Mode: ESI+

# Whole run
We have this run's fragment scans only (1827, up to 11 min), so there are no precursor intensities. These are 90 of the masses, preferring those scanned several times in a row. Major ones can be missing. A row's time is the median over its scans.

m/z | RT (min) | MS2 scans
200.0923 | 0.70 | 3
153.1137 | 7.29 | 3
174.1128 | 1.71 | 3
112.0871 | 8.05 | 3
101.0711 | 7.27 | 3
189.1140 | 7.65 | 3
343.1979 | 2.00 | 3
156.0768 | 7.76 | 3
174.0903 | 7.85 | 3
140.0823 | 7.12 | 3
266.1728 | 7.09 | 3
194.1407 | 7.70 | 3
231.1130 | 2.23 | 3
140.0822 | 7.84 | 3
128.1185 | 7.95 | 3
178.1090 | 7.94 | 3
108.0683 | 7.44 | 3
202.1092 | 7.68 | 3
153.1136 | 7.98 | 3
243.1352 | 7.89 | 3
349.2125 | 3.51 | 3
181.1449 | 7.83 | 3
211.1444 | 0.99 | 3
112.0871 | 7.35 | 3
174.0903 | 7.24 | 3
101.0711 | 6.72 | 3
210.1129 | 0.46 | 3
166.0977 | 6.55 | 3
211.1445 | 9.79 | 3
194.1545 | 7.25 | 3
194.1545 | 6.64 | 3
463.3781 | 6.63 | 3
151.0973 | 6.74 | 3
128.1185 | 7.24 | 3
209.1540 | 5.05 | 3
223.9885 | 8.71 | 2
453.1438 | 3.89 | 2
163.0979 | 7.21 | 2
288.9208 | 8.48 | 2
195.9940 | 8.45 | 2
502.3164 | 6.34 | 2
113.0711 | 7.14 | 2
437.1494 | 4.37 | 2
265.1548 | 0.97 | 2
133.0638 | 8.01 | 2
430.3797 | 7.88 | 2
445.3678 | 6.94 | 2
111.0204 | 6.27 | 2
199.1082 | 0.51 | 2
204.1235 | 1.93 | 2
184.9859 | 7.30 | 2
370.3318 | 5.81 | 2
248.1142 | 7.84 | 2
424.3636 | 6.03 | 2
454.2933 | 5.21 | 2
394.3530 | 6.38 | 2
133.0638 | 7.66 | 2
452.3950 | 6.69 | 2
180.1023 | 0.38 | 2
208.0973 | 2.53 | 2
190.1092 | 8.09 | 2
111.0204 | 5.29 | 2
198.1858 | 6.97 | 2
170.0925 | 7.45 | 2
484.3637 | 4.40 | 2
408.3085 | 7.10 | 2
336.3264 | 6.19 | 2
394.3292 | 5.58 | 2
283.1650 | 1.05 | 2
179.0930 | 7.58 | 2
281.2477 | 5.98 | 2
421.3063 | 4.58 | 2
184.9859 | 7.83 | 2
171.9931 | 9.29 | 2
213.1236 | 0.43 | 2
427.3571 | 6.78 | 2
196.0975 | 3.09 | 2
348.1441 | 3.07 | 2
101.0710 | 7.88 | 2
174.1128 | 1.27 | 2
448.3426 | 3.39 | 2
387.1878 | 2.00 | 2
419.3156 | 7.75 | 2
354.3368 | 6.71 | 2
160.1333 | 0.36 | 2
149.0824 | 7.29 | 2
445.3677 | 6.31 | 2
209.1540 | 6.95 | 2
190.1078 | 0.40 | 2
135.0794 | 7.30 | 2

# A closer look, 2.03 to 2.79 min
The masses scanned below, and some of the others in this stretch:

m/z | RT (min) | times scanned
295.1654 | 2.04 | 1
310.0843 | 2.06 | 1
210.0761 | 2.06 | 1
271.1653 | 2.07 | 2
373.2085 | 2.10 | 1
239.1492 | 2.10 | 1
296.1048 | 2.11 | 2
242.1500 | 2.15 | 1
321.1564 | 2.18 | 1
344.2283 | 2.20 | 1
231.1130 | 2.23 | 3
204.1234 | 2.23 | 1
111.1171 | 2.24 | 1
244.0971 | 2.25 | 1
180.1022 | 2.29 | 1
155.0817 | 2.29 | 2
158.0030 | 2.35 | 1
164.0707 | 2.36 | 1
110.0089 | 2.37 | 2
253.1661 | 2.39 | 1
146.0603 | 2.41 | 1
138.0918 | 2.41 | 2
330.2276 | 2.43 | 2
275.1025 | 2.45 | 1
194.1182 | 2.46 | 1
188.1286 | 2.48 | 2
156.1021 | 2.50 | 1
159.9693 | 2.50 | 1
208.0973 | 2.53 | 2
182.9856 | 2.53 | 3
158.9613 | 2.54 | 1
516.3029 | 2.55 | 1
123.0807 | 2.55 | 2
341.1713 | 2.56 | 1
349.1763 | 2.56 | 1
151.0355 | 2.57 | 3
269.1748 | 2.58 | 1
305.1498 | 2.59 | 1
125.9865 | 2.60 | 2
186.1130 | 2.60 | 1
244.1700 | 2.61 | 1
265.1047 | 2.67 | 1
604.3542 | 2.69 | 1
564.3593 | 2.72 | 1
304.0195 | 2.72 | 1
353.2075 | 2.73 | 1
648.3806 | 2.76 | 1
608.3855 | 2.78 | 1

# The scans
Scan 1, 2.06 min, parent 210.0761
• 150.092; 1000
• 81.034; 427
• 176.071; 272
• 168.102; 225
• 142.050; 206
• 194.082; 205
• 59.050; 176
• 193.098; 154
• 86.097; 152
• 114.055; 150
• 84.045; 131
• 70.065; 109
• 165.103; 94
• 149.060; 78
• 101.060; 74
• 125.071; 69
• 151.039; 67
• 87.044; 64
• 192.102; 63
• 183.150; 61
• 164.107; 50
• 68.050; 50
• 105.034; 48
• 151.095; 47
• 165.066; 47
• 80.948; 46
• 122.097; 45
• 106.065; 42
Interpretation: Tentatively 1-(furan-2-ylmethyl)-5-oxopyrrolidine-2-carboxylic acid, O=C(O)C1CCC(=O)N1Cc1ccco1 or a related isomer (C10H11NO4, [M+H]+).
Candidates for C10H11NO4 [M+H]+, with the chance of each:
  0.37 1-(furan-2-ylmethyl)-5-oxopyrrolidine-2-carboxylic acid, O=C(O)C1CCC(=O)N1Cc1ccco1
  0.05 1-(2-furylmethyl)-5-oxopyrrolidine-3-carboxylic acid, O=C(O)C1CC(=O)N(Cc2ccco2)C1
  0.58 not listed
Peak assignments:
  59.050 C3H7O+ (loss of C7H5NO3)
  68.050 C4H6N+ (loss of C6H6O4)
  70.065 C4H8N+ (loss of C6H4O4)
  81.034 C5H5O+ (loss of C5H7NO3)
  84.045 C4H6NO+ (loss of C6H6O3)
  87.044 C4H7O2+ (loss of C6H5NO2)
  101.060 C5H9O2+ (loss of C5H3NO2)
  105.034 C7H5O+ (loss of C3H7NO3)
  106.065 C7H8N+ (loss of C3H4O4)
  114.055 C5H8NO2+ (loss of C5H4O2)
  122.097 C8H12N+ (loss of C2O4)
  142.050 C6H8NO3+ (loss of C4H4O)
  149.060 C9H9O2+ (loss of CH3NO2)
  151.039 C8H7O3+ (loss of C2H5NO)

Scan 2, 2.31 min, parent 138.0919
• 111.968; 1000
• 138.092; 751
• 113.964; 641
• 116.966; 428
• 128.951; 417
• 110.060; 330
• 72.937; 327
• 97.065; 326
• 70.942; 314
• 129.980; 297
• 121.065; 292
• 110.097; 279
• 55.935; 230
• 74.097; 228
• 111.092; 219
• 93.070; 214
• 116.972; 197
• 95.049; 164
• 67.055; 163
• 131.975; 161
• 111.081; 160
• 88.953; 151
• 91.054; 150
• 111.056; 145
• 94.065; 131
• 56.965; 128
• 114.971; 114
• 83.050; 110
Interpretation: Best ion formula, uncertain: C8H12NO+. A better scan would help confirm this.

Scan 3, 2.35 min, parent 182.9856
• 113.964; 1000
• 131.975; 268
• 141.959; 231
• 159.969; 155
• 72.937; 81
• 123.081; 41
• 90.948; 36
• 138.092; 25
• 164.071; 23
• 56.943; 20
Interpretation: Reads as inorganic or metal-containing ion.

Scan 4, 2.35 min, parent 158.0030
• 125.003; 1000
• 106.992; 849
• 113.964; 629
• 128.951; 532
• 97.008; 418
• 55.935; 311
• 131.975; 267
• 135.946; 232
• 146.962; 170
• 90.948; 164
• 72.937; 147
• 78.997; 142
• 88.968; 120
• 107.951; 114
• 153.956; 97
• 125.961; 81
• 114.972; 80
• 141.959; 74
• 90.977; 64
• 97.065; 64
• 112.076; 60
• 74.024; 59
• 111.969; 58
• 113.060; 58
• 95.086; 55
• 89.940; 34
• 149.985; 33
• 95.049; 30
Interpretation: Likely iron adduct ion: FeC5H10O2+. A better scan would help confirm this.

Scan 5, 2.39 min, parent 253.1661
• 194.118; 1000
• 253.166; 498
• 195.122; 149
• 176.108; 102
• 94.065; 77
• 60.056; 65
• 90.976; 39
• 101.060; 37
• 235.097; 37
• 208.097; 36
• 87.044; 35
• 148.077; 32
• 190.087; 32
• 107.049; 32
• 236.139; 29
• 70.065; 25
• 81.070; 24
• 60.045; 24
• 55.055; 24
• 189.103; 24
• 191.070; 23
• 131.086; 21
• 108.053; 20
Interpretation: Best ion formula, uncertain: C12H21N4O2+.
Peak assignments:
  94.065 C6H8N+ (loss of C6H13N3O2)
  176.108 C11H14NO+ (loss of CH7N3O)
  194.118 C11H16NO2+ (loss of CH5N3)
  253.166 precursor

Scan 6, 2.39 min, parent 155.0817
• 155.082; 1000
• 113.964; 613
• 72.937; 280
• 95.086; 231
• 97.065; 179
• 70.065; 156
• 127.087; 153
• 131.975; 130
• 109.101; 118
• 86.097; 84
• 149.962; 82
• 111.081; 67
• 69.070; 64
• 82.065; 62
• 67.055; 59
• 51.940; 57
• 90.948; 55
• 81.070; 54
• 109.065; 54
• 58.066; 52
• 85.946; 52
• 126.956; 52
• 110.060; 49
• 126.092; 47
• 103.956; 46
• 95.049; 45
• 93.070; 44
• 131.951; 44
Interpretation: Composition C7H11N2O2+; not identified further.

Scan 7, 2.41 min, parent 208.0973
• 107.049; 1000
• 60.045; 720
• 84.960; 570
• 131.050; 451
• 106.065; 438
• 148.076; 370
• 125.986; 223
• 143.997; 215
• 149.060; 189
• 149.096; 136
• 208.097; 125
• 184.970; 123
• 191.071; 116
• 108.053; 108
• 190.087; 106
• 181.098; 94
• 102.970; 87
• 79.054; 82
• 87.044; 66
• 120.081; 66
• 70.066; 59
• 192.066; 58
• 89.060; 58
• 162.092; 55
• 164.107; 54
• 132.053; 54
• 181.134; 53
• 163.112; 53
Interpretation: Tentatively 3-acetamido-3-phenylpropanoic acid, CC(=O)NC(CC(=O)O)c1ccccc1 (C11H13NO3, [M+H]+).
Candidates for C11H13NO3 [M+H]+, with the chance of each:
  0.62 3-acetamido-3-phenylpropanoic acid, CC(=O)NC(CC(=O)O)c1ccccc1
  0.38 not listed
Peak assignments:
  60.045 C2H6NO+ (loss of C9H8O2)
  70.066 C4H8N+ (loss of C7H6O3)
  79.054 C6H7+ (loss of C5H7NO3)
  87.044 C4H7O2+ (loss of C7H7NO)
  106.065 C7H8N+ (loss of C4H6O3)
  107.049 C7H7O+ (loss of C4H7NO2)
  120.081 C8H10N+ (loss of C3H4O3)
  131.050 C9H7O+ (loss of C2H7NO2)
  148.076 C9H10NO+ (loss of C2H4O2)
  149.060 C9H9O2+ (loss of C2H5NO)
  149.096 C10H13O+ (loss of CHNO2)
  162.092 C10H12NO+ (loss of CH2O2)
  164.107 C10H14NO+ (loss of CO2)
  190.087 C11H12NO2+ (loss of H2O)
  191.071 C11H11O3+ (loss of NH3)
  192.066 C10H10NO3+ (loss of CH4)
  208.097 precursor

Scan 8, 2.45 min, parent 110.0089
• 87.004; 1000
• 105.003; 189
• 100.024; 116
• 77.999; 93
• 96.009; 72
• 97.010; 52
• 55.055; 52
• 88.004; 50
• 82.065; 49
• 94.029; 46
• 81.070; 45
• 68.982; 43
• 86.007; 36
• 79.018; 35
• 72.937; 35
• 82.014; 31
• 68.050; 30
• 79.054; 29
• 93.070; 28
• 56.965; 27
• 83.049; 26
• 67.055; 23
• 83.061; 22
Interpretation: Likely magnesium adduct ion: MgC3H4NO2+.

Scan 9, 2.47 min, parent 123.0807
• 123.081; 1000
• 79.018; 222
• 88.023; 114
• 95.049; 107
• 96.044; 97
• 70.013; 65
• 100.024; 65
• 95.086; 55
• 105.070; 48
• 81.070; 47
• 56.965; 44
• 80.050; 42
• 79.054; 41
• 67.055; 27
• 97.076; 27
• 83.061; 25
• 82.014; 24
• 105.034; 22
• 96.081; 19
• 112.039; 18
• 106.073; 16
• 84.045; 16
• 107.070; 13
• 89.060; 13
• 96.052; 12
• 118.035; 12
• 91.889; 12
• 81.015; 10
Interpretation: Likely formula C8H10O ([M+H]+, ion C8H11O+).
Candidates for C8H10O [M+H]+, with the chance of each:
  0.12 1-Phenylethanol, CC(O)c1ccccc1
  0.05 2-Phenylethanol, OCCc1ccccc1
  0.05 2-Methylbenzyl alcohol, Cc1ccccc1CO
  0.78 not listed
Peak assignments:
  67.055 C5H7+ (loss of C3H4O)
  79.018 C5H3O+ (loss of C3H8)
  79.054 C6H7+ (loss of C2H4O)
  81.070 C6H9+ (loss of C2H2O)
  95.049 C6H7O+ (loss of C2H4)
  95.086 C7H11+ (loss of CO)
  105.070 C8H9+ (loss of H2O)
  123.081 precursor

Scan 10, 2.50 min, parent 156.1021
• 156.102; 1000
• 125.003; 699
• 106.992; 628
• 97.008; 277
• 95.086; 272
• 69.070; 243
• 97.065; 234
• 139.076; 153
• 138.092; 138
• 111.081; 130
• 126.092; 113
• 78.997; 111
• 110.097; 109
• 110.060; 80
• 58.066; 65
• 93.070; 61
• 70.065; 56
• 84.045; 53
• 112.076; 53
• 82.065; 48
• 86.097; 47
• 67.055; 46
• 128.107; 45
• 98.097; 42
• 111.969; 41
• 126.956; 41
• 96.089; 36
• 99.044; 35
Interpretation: Likely formula C8H13NO2 ([M+H]+, ion C8H14NO2+).

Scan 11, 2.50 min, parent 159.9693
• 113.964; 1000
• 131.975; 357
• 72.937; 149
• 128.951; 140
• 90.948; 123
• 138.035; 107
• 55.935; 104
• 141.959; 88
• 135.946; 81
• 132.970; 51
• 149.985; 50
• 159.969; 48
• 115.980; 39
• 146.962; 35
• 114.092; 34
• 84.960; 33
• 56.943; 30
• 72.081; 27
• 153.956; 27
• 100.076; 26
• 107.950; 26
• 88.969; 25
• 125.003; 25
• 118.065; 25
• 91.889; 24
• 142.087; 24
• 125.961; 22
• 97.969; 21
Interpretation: Reads as inorganic or metal-containing ion.

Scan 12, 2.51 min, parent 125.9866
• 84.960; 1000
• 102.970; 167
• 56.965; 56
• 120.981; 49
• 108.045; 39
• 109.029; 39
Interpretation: Likely calcium adduct ion: CaC3H4NO2+.

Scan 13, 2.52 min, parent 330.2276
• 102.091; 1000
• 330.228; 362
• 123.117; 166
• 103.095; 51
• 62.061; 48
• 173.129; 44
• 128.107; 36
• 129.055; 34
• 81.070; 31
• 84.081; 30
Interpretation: Likely formula C17H31NO5 ([M+H]+, ion C17H32NO5+). Likely class: Fatty Acyls.
Candidates for C17H31NO5 [M+H]+, with the chance of each:
  0.20 CCOC(=O)CCC(=O)OC1CC(C)(C)N(CCO)C(C)(C)C1 (in silico)
  0.03 CCOC(=O)CCC(=O)OC(C)N1C(C)(C)CC(O)CC1(C)C
  0.77 not listed
Peak assignments:
  62.061 C2H8NO+
  102.091 C5H12NO+
  123.117 C9H15+
  330.228 precursor

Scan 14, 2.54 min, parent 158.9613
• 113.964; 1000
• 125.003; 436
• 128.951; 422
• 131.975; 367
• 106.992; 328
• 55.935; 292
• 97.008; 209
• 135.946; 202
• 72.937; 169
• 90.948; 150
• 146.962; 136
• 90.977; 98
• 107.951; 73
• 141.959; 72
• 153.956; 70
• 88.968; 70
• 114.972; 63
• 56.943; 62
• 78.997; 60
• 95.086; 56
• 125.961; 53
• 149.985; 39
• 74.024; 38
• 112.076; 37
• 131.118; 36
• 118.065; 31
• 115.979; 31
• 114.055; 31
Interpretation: Reads as salt cluster ion.

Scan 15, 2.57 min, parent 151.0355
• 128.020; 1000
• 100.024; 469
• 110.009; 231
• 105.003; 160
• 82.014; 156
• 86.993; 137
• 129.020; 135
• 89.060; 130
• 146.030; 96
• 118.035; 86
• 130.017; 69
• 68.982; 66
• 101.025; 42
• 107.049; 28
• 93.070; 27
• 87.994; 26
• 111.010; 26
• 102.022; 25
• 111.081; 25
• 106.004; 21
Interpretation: Likely magnesium adduct ion: MgC5H7N2O2+.

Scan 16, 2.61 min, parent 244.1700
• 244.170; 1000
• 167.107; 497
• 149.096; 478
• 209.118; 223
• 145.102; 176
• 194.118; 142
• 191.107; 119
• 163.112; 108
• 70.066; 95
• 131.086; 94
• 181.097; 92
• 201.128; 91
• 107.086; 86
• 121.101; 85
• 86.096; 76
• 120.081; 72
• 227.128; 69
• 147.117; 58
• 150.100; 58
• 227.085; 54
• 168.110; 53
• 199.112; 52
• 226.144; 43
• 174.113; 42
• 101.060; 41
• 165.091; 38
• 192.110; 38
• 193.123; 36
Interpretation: Best ion formula, uncertain: C16H22NO+.
Peak assignments:
  70.066 C4H8N+ (loss of C12H14O)
  86.096 C5H12N+ (loss of C11H10O)
  107.086 C8H11+ (loss of C8H11NO)
  120.081 C8H10N+ (loss of C8H12O)
  121.101 C9H13+ (loss of C7H9NO)
  131.086 C10H11+ (loss of C6H11NO)
  145.102 C11H13+ (loss of C5H9NO)
  147.117 C11H15+ (loss of C5H7NO)
  149.096 C10H13O+ (loss of C6H9N)
  163.112 C11H15O+ (loss of C5H7N)
  199.112 C14H15O+ (loss of C2H7N)
  201.128 C14H17O+ (loss of C2H5N)
  244.170 precursor

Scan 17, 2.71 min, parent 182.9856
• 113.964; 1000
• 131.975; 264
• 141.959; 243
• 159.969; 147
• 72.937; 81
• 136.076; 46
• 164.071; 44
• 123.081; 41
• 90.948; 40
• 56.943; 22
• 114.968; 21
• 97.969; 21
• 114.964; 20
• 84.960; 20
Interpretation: Reads as inorganic or metal-containing ion.

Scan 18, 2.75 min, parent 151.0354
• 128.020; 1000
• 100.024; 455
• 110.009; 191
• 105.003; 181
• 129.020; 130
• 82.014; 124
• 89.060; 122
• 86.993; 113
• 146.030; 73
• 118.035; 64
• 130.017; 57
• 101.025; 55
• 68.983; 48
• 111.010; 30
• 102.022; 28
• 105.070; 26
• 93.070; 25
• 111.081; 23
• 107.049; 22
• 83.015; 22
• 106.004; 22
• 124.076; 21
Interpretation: Likely magnesium adduct ion: MgC5H7N2O2+.

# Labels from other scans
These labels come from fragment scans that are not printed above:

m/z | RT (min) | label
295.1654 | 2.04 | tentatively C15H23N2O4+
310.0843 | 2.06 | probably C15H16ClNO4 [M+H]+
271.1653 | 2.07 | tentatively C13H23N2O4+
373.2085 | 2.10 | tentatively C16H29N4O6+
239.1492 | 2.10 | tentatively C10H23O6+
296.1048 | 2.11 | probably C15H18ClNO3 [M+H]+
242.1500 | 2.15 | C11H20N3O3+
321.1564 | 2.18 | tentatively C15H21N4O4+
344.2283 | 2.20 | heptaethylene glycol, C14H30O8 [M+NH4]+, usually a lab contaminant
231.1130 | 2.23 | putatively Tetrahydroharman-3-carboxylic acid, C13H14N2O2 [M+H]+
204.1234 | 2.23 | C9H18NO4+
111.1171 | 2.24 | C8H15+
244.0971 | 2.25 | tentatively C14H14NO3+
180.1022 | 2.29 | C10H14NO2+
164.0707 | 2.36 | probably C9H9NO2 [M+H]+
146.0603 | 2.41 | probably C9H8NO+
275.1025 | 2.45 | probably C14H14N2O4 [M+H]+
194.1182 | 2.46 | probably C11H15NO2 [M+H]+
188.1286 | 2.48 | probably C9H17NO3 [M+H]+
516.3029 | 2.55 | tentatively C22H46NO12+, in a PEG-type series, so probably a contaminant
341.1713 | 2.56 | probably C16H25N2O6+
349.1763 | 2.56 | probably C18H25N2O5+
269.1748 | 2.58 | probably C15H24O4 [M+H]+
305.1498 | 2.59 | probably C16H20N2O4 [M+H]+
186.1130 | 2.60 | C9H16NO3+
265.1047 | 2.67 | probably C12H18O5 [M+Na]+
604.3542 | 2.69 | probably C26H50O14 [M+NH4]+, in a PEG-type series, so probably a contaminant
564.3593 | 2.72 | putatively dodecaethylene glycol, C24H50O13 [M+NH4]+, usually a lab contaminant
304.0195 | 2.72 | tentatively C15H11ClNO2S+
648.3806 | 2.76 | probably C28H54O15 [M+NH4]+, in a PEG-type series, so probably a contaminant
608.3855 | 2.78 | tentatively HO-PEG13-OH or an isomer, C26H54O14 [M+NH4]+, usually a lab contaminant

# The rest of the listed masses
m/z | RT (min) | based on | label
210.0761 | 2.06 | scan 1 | tentatively 1-(furan-2-ylmethyl)-5-oxopyrrolidine-2-carboxylic acid or an isomer, C10H11NO4 [M+H]+
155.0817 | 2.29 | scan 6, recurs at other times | probably C7H11N2O2+ (perhaps background, or a peak's tail)
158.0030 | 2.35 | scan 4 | probably an iron adduct ion
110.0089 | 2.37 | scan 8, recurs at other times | probably a magnesium adduct ion (perhaps background, or a peak's tail)
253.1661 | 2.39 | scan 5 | tentatively C12H21N4O2+
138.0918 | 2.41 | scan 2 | tentatively C8H12NO+
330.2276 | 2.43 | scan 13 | probably C17H31NO5 [M+H]+
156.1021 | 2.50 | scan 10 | probably C8H13NO2 [M+H]+
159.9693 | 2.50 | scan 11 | probably an inorganic or metal-containing ion
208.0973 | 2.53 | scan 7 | tentatively 3-acetamido-3-phenylpropanoic acid, C11H13NO3 [M+H]+
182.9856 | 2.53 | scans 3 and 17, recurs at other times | probably an inorganic or metal-containing ion (perhaps background, or a peak's tail)
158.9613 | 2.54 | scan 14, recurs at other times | probably a salt cluster ion (perhaps background, or a peak's tail)
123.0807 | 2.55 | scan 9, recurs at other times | probably C8H10O [M+H]+ (perhaps background, or a peak's tail)
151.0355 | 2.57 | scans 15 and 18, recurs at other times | probably a magnesium adduct ion (perhaps background, or a peak's tail)
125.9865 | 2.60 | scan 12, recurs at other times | probably a calcium adduct ion (perhaps background, or a peak's tail)
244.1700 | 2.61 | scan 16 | tentatively C16H22NO+
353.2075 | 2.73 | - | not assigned